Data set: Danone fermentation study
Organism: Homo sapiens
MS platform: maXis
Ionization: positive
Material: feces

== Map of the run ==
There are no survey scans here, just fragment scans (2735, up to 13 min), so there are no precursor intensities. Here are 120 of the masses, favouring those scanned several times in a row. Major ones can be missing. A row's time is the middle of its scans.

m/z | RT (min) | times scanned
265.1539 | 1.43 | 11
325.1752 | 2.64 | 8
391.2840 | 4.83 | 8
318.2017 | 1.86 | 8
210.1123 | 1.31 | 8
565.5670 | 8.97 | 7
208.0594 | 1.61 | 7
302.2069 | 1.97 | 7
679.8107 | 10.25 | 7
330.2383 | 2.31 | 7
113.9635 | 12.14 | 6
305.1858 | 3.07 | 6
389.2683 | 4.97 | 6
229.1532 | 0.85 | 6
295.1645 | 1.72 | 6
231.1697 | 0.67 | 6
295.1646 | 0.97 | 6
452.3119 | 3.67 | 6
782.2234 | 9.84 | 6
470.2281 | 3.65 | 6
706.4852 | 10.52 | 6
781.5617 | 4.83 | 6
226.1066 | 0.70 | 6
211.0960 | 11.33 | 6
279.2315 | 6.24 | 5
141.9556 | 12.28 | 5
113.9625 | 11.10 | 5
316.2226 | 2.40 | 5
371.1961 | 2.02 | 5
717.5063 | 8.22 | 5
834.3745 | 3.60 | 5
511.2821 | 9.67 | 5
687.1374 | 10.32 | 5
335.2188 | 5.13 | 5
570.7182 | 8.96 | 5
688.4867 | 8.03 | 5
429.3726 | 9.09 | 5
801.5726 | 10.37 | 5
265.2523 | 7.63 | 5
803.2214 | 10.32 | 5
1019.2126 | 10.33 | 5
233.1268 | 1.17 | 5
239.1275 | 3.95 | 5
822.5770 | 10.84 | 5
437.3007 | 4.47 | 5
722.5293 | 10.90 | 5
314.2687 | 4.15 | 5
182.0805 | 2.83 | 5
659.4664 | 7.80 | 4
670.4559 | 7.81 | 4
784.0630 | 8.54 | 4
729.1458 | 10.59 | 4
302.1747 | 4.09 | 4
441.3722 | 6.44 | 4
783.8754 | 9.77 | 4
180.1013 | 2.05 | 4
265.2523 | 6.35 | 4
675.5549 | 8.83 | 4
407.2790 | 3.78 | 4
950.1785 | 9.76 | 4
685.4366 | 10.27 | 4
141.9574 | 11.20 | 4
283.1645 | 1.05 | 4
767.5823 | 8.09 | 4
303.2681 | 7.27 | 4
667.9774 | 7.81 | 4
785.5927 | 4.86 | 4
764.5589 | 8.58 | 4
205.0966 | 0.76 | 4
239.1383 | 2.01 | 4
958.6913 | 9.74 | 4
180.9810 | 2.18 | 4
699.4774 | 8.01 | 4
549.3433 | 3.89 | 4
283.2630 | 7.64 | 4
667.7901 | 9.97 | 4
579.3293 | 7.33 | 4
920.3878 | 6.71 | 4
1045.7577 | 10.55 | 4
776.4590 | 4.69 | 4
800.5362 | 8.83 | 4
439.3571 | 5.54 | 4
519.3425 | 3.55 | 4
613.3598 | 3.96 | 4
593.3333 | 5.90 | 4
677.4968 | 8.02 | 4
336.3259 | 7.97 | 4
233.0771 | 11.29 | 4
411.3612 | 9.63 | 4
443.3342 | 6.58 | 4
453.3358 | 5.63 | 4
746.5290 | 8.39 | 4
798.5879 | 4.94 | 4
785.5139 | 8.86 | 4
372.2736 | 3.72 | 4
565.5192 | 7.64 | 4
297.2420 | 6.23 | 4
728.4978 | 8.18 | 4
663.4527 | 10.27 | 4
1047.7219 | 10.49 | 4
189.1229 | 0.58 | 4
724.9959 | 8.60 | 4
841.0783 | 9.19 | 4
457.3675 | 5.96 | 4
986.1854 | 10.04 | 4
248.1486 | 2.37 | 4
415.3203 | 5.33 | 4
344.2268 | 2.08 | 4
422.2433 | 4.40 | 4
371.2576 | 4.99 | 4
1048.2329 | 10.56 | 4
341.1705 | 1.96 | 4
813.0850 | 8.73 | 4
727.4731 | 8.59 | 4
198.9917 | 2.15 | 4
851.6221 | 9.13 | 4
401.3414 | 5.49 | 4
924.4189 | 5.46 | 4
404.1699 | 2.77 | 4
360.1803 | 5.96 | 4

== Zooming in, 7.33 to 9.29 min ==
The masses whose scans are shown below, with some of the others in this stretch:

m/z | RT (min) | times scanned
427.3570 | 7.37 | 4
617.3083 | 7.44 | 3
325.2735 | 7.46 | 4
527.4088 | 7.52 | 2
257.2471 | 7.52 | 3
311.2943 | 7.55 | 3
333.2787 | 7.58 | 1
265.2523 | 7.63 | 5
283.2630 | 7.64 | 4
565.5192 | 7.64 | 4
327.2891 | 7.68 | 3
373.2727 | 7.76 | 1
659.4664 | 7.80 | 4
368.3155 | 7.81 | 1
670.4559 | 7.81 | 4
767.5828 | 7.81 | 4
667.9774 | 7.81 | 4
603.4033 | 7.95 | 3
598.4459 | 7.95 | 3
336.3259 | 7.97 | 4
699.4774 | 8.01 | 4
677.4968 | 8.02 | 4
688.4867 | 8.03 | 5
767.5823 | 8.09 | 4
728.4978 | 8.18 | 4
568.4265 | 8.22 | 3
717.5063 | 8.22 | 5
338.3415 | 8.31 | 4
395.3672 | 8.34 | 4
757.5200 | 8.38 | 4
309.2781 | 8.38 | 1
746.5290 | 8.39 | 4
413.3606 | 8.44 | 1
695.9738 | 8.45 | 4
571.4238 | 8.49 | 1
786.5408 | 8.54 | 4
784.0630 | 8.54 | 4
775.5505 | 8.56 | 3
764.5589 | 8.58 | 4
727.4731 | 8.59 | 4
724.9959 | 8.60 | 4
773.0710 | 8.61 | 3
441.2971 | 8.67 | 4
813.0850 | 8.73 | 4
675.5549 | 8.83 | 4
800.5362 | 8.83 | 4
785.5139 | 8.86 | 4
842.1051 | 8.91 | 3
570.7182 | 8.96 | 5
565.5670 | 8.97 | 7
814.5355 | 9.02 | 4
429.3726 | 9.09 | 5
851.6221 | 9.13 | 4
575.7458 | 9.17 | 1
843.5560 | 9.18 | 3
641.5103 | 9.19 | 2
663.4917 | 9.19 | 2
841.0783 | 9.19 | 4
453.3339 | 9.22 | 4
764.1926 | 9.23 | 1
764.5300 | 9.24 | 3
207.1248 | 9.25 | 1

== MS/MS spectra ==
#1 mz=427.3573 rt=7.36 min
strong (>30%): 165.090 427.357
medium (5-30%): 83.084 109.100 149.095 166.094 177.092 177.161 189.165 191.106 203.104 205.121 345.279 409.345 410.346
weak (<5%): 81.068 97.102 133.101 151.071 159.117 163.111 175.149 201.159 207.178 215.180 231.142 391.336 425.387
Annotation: Ion formula C29H47O2+; adduct and structure open. Likely class: Prenol lipids.
Fragment ions:
427.357 C29H47O2+ precursor
409.345 C29H45O+ loss of H2O
205.121 C13H17O2+
191.106 C12H15O2+
165.090 C10H13O2+
163.111 C11H15O+
149.095 C10H13O+
109.100 C8H13+
83.084 C6H11+
Structure candidates for C29H46O2 [M+H]+, most likely first:
0.43 CC(C)=CCCC(C)=CCCC(C)CCCC1(C)CCc2c(C)c(O)c(C)c(C)c2O1
0.05 C=CC(C(C)CCC=C(C)CCCC(C)C)C1(C)CCc2c(C)c(O)c(C)c(C)c2O1
0.03 CC(C)=CCCC(C)=CCCC(C)=CCCC(C)CCc1c(C)c(O)c(C)c(C)c1O
0.49 none of these

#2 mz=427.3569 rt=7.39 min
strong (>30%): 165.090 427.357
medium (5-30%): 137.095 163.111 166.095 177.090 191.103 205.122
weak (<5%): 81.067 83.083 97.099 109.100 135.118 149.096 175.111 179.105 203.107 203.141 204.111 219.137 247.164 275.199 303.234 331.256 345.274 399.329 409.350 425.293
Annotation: Ion formula C29H47O2+; adduct and structure open. Likely class: Prenol lipids.
Fragment ions:
427.357 C29H47O2+ precursor
219.137 C14H19O2+
203.141 C14H19O+
177.090 C11H13O2+
165.090 C10H13O2+
163.111 C11H15O+
149.096 C10H13O+
137.095 C9H13O+
Structure candidates for C29H46O2 [M+H]+, most likely first:
0.43 CC(C)=CCCC(C)=CCCC(C)CCCC1(C)CCc2c(C)c(O)c(C)c(C)c2O1
0.05 C=CC(C(C)CCC=C(C)CCCC(C)C)C1(C)CCc2c(C)c(O)c(C)c(C)c2O1
0.03 CC(C)=CCCC(C)=CCCC(C)=CCCC(C)CCc1c(C)c(O)c(C)c(C)c1O
0.49 none of these

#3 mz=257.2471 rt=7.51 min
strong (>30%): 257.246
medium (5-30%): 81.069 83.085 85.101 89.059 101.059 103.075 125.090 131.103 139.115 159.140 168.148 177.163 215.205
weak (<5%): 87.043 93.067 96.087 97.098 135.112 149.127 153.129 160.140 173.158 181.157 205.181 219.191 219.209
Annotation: Likely formula C16H32O2 ([M+H]+, ion C16H33O2+).
Fragment ions:
257.246 C16H33O2+ precursor
177.163 C13H21+
103.075 C5H11O2+ loss of C11H22
101.059 C5H9O2+ loss of C11H24
87.043 C4H7O2+ loss of C12H26
85.101 C6H13+ loss of C10H20O2
83.085 C6H11+ loss of C10H22O2
81.069 C6H9+
Structure candidates for C16H32O2 [M+H]+, most likely first:
0.25 Methyl pentadecanoate, CCCCCCCCCCCCCCC(=O)OC
0.04 Ethyl myristate, CCCCCCCCCCCCCC(=O)OCC
0.71 none of these

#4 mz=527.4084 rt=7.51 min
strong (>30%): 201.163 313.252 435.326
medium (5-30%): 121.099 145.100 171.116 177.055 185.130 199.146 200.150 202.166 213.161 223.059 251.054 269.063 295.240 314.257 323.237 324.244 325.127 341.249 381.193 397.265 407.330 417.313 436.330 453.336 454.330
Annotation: Ion formula probably C34H55O4+.

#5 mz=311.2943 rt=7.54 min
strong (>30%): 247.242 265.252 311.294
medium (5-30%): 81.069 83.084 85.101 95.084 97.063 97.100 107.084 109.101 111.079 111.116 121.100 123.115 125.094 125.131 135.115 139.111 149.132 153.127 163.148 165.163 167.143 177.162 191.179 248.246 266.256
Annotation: Likely formula C20H38O2 ([M+H]+, ion C20H39O2+). Likely class: Fatty Acyls.
Fragment ions:
311.294 C20H39O2+ precursor
265.252 C18H33O+ loss of C2H6O
167.143 C11H19O+ loss of C9H20O
165.163 C12H21+ loss of C8H18O2
163.148 C12H19+
153.127 C10H17O+ loss of C10H22O
149.132 C11H17+
139.111 C9H15O+ loss of C11H24O
135.115 C10H15+
125.131 C9H17+ loss of C11H22O2
123.115 C9H15+ loss of C11H24O2
121.100 C9H13+
111.116 C8H15+
111.079 C7H11O+
109.101 C8H13+
107.084 C8H11+
97.100 C7H13+
97.063 C6H9O+
95.084 C7H11+
85.101 C6H13+
83.084 C6H11+
81.069 C6H9+

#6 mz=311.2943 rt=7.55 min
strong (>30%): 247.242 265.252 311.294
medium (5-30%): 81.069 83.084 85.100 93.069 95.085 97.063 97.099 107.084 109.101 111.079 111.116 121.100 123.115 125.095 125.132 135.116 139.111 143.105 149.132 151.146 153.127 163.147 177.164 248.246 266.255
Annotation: Likely formula C20H38O2 ([M+H]+, ion C20H39O2+). Likely class: Fatty Acyls.
Fragment ions:
311.294 C20H39O2+ precursor
265.252 C18H33O+ loss of C2H6O
163.147 C12H19+
153.127 C10H17O+ loss of C10H22O
149.132 C11H17+
143.105 C8H15O2+ loss of C12H24
139.111 C9H15O+ loss of C11H24O
135.116 C10H15+
125.132 C9H17+ loss of C11H22O2
125.095 C8H13O+ loss of C12H26O
123.115 C9H15+ loss of C11H24O2
121.100 C9H13+
111.116 C8H15+
111.079 C7H11O+
109.101 C8H13+
107.084 C8H11+
95.085 C7H11+
93.069 C7H9+
85.100 C6H13+
83.084 C6H11+
81.069 C6H9+

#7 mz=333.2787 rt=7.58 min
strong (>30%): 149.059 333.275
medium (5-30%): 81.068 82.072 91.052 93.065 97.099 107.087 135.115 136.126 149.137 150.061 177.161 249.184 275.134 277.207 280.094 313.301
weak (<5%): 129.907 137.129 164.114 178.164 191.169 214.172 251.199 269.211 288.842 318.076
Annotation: Ion formula probably C22H37O2+.
Fragment ions:
333.275 C22H37O2+ precursor
251.199 C16H27O2+ loss of C6H10
249.184 C16H25O2+ loss of C6H12
149.059 C9H9O2+ loss of C13H28
Structure candidates for C22H36O2 [M+H]+, most likely first:
0.34 Ganaxolone, CC(=O)C1CCC2C3CCC4CC(C)(O)CCC4(C)C3CCC12C
0.05 CC(=O)C1CCC2C3CCC4(C)CC(O)CCC4(C)C3CCC12C
0.04 5alpha-Androstan-17beta-ol propionate, CCC(=O)OC1CCC2C3CCC4CCCCC4(C)C3CCC12C
0.57 none of these

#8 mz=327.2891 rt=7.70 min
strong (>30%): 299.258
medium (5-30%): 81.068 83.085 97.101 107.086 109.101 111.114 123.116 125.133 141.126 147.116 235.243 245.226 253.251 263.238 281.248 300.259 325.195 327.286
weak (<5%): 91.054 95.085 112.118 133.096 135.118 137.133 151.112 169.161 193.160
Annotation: Likely formula C20H38O3 ([M+H]+, ion C20H39O3+).
Fragment ions:
327.286 C20H39O3+ precursor
299.258 C18H35O3+ loss of C2H4
253.251 C17H33O+ loss of C3H6O2
245.226 C18H29+
147.116 C11H15+
141.126 C9H17O+ loss of C11H22O2
123.116 C9H15+
109.101 C8H13+
107.086 C8H11+
97.101 C7H13+
83.085 C6H11+
Structure candidates for C20H38O3 [M+H]+, most likely first:
0.25 ethyl 10-oxooctadecanoate, CCCCCCCCC(=O)CCCCCCCCC(=O)OCC
0.75 none of these

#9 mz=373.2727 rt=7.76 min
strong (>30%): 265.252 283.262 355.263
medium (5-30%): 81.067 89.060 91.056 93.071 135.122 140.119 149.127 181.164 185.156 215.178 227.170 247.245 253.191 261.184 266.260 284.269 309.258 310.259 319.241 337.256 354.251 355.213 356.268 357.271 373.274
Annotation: Ion formula C24H37O3+; adduct and structure open.

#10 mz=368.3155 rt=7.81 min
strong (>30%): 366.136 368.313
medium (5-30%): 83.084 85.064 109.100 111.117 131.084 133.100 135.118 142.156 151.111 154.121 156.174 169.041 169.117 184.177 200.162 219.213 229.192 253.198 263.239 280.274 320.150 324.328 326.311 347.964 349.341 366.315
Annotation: Fragments with one fitting formula: 156.174 C10H22N+, 151.111 C10H15O+, 133.100 C10H13+, 131.084 C10H11+, 109.100 C8H13+. Formula: undetermined. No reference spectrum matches.

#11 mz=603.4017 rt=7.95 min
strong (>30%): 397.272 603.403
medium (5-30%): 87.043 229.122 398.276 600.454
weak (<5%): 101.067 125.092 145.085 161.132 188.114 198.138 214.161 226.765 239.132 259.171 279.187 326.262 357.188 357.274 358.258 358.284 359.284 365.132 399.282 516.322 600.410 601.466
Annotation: Fragments with one fitting formula: 161.132 C12H17+, 145.085 C7H13O3+, 87.043 C4H7O2+. Formula: undetermined. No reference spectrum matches.

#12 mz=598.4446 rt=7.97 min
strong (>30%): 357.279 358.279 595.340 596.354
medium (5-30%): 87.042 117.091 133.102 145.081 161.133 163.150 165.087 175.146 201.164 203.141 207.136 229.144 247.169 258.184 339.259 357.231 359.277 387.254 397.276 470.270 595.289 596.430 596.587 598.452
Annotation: Ion formula probably C37H60NO5+. This scan alone may not settle the call.

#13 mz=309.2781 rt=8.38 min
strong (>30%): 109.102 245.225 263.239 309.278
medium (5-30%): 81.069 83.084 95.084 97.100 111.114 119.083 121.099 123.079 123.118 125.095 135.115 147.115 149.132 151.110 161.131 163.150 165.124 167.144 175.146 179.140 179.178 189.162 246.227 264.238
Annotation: Fragments with one fitting formula: 149.132 C11H17+, 123.079 C8H11O+, 97.100 C7H13+, 81.069 C6H9+. Formula: undetermined. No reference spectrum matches.

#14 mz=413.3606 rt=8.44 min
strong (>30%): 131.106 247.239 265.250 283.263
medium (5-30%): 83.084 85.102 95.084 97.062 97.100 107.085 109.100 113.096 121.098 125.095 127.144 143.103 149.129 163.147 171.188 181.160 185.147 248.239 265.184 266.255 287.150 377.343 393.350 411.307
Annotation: Fragments with one fitting formula: 163.147 C12H19+, 131.106 C7H15O2+, 125.095 C8H13O+, 107.085 C8H11+. Formula: undetermined. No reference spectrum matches.

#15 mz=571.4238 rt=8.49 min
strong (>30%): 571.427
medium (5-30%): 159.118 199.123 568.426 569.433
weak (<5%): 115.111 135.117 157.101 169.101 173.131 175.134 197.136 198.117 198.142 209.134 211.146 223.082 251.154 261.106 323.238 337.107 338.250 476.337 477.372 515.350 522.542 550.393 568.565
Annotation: Fragments with one fitting formula: 169.101 C13H13+, 115.111 C7H15O+. Formula: undetermined. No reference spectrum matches.

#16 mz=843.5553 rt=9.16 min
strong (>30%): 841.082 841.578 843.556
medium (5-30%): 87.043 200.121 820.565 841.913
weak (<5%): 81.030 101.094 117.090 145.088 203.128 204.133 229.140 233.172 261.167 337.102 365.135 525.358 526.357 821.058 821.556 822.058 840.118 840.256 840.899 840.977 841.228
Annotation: Fragments with one fitting formula: 117.090 C6H13O2+, 87.043 C4H7O2+. Formula: undetermined. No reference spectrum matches.

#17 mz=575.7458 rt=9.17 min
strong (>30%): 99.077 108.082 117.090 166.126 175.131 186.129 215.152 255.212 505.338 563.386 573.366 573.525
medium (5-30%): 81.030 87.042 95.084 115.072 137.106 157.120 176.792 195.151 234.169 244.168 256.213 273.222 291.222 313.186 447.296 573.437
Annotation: Fragments with one fitting formula: 137.106 C8H13N2+, 117.090 C6H13O2+. Formula: undetermined. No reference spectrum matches.

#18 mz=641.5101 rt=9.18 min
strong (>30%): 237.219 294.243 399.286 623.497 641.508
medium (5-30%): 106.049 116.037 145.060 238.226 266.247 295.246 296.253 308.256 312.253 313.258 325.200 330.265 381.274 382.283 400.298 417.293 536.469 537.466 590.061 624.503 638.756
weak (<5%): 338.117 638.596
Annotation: Ion formula C36H69N2O7+; adduct and structure open. Likely class: Carboxylic acids and derivatives.
Fragment ions:
641.508 C36H69N2O7+ precursor
624.503 C36H68N2O6+•
623.497 C36H67N2O6+ loss of H2O
417.293 C21H41N2O6+
381.274 C21H37N2O4+
330.265 C21H34N2O+•
325.200 C18H29O5+
312.253 C18H34NO3+
308.256 C19H34NO2+
266.247 C17H32NO+
237.219 C16H29O+
145.060 C5H9N2O3+
106.049 C3H8NO3+

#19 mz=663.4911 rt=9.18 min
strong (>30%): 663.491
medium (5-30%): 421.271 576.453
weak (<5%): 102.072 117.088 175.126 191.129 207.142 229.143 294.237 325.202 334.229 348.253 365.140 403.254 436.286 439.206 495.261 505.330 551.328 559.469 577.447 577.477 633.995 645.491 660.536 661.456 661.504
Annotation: Ion formula probably C36H68N2NaO7+. This scan alone may not settle the call.

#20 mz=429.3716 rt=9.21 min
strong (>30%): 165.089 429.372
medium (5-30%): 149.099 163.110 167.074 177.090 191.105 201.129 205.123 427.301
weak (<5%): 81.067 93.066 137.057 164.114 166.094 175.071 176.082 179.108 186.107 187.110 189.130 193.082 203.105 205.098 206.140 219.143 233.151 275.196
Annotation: Ion formula probably C29H49O2+.

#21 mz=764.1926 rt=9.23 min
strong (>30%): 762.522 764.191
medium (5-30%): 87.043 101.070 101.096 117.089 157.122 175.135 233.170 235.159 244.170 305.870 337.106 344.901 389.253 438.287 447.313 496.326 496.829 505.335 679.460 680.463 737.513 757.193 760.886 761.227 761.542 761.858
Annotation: Fragments with one fitting formula: 157.122 C9H17O2+, 101.070 C4H9N2O+, 87.043 C4H7O2+. Formula: undetermined. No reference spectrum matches.

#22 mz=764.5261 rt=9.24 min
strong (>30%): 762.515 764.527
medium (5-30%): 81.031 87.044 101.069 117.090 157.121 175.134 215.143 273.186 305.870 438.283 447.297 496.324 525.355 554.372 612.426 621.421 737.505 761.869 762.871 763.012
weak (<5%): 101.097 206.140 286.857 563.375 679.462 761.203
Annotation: Fragments with one fitting formula: 157.121 C9H17O2+, 87.044 C4H7O2+. Formula: undetermined. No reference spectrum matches.

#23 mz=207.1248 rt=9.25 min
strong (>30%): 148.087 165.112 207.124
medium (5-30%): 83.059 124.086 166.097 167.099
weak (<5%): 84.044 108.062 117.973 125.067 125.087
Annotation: Likely formula C10H14N4O ([M+H]+, ion C10H15N4O+).
Fragment ions:
207.124 C10H15N4O+ precursor
166.097 C8H12N3O+ loss of C2H3N
165.112 C8H13N4+ loss of C2H2O
148.087 C8H10N3+ loss of C2H5NO
124.086 C6H10N3+ loss of C4H5NO
84.044 C4H6NO+ loss of C6H9N3

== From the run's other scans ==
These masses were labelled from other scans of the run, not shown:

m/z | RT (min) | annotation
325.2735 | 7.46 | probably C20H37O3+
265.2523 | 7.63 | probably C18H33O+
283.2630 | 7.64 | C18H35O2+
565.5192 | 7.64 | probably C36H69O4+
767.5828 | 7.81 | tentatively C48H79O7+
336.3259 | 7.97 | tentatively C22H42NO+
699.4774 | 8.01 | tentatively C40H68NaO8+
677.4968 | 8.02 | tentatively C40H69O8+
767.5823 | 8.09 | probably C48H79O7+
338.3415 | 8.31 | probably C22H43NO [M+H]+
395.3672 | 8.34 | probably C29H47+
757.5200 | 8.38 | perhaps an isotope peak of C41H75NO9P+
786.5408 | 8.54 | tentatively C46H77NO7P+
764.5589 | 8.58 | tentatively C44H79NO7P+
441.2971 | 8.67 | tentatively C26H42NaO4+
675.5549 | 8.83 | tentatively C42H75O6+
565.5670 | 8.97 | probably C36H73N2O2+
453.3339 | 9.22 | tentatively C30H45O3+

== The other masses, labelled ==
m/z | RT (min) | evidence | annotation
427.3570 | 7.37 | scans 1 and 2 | C29H47O2+
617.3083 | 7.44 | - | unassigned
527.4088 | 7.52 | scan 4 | tentatively C34H55O4+
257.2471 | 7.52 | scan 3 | probably C16H32O2 [M+H]+
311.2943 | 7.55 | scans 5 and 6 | probably C20H38O2 [M+H]+
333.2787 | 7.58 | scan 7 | tentatively C22H37O2+
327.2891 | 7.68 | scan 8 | probably C20H38O3 [M+H]+
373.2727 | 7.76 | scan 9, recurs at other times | probably C24H37O3+ (perhaps background, or a peak's tail)
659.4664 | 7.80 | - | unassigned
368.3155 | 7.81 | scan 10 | unassigned
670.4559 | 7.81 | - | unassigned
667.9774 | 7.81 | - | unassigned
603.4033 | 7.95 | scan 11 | unassigned
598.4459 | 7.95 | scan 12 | tentatively C37H60NO5+
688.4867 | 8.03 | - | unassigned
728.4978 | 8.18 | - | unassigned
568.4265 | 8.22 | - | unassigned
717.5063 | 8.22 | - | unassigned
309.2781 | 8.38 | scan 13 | unassigned
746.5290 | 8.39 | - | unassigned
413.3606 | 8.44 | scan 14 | unassigned
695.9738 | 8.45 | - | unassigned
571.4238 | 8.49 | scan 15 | unassigned
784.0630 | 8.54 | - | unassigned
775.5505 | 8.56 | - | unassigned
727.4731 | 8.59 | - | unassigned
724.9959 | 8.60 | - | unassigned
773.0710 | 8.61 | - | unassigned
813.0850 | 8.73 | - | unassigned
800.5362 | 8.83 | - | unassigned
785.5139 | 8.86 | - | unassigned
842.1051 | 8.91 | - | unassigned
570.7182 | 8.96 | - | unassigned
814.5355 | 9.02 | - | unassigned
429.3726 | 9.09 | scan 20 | tentatively C29H49O2+
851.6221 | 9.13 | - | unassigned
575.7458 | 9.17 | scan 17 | unassigned
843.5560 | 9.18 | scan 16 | unassigned
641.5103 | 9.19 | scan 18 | C36H69N2O7+
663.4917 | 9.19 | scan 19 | tentatively C36H68N2NaO7+
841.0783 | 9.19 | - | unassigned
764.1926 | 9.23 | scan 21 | unassigned
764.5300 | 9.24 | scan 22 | unassigned
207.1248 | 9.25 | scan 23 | probably C10H14N4O [M+H]+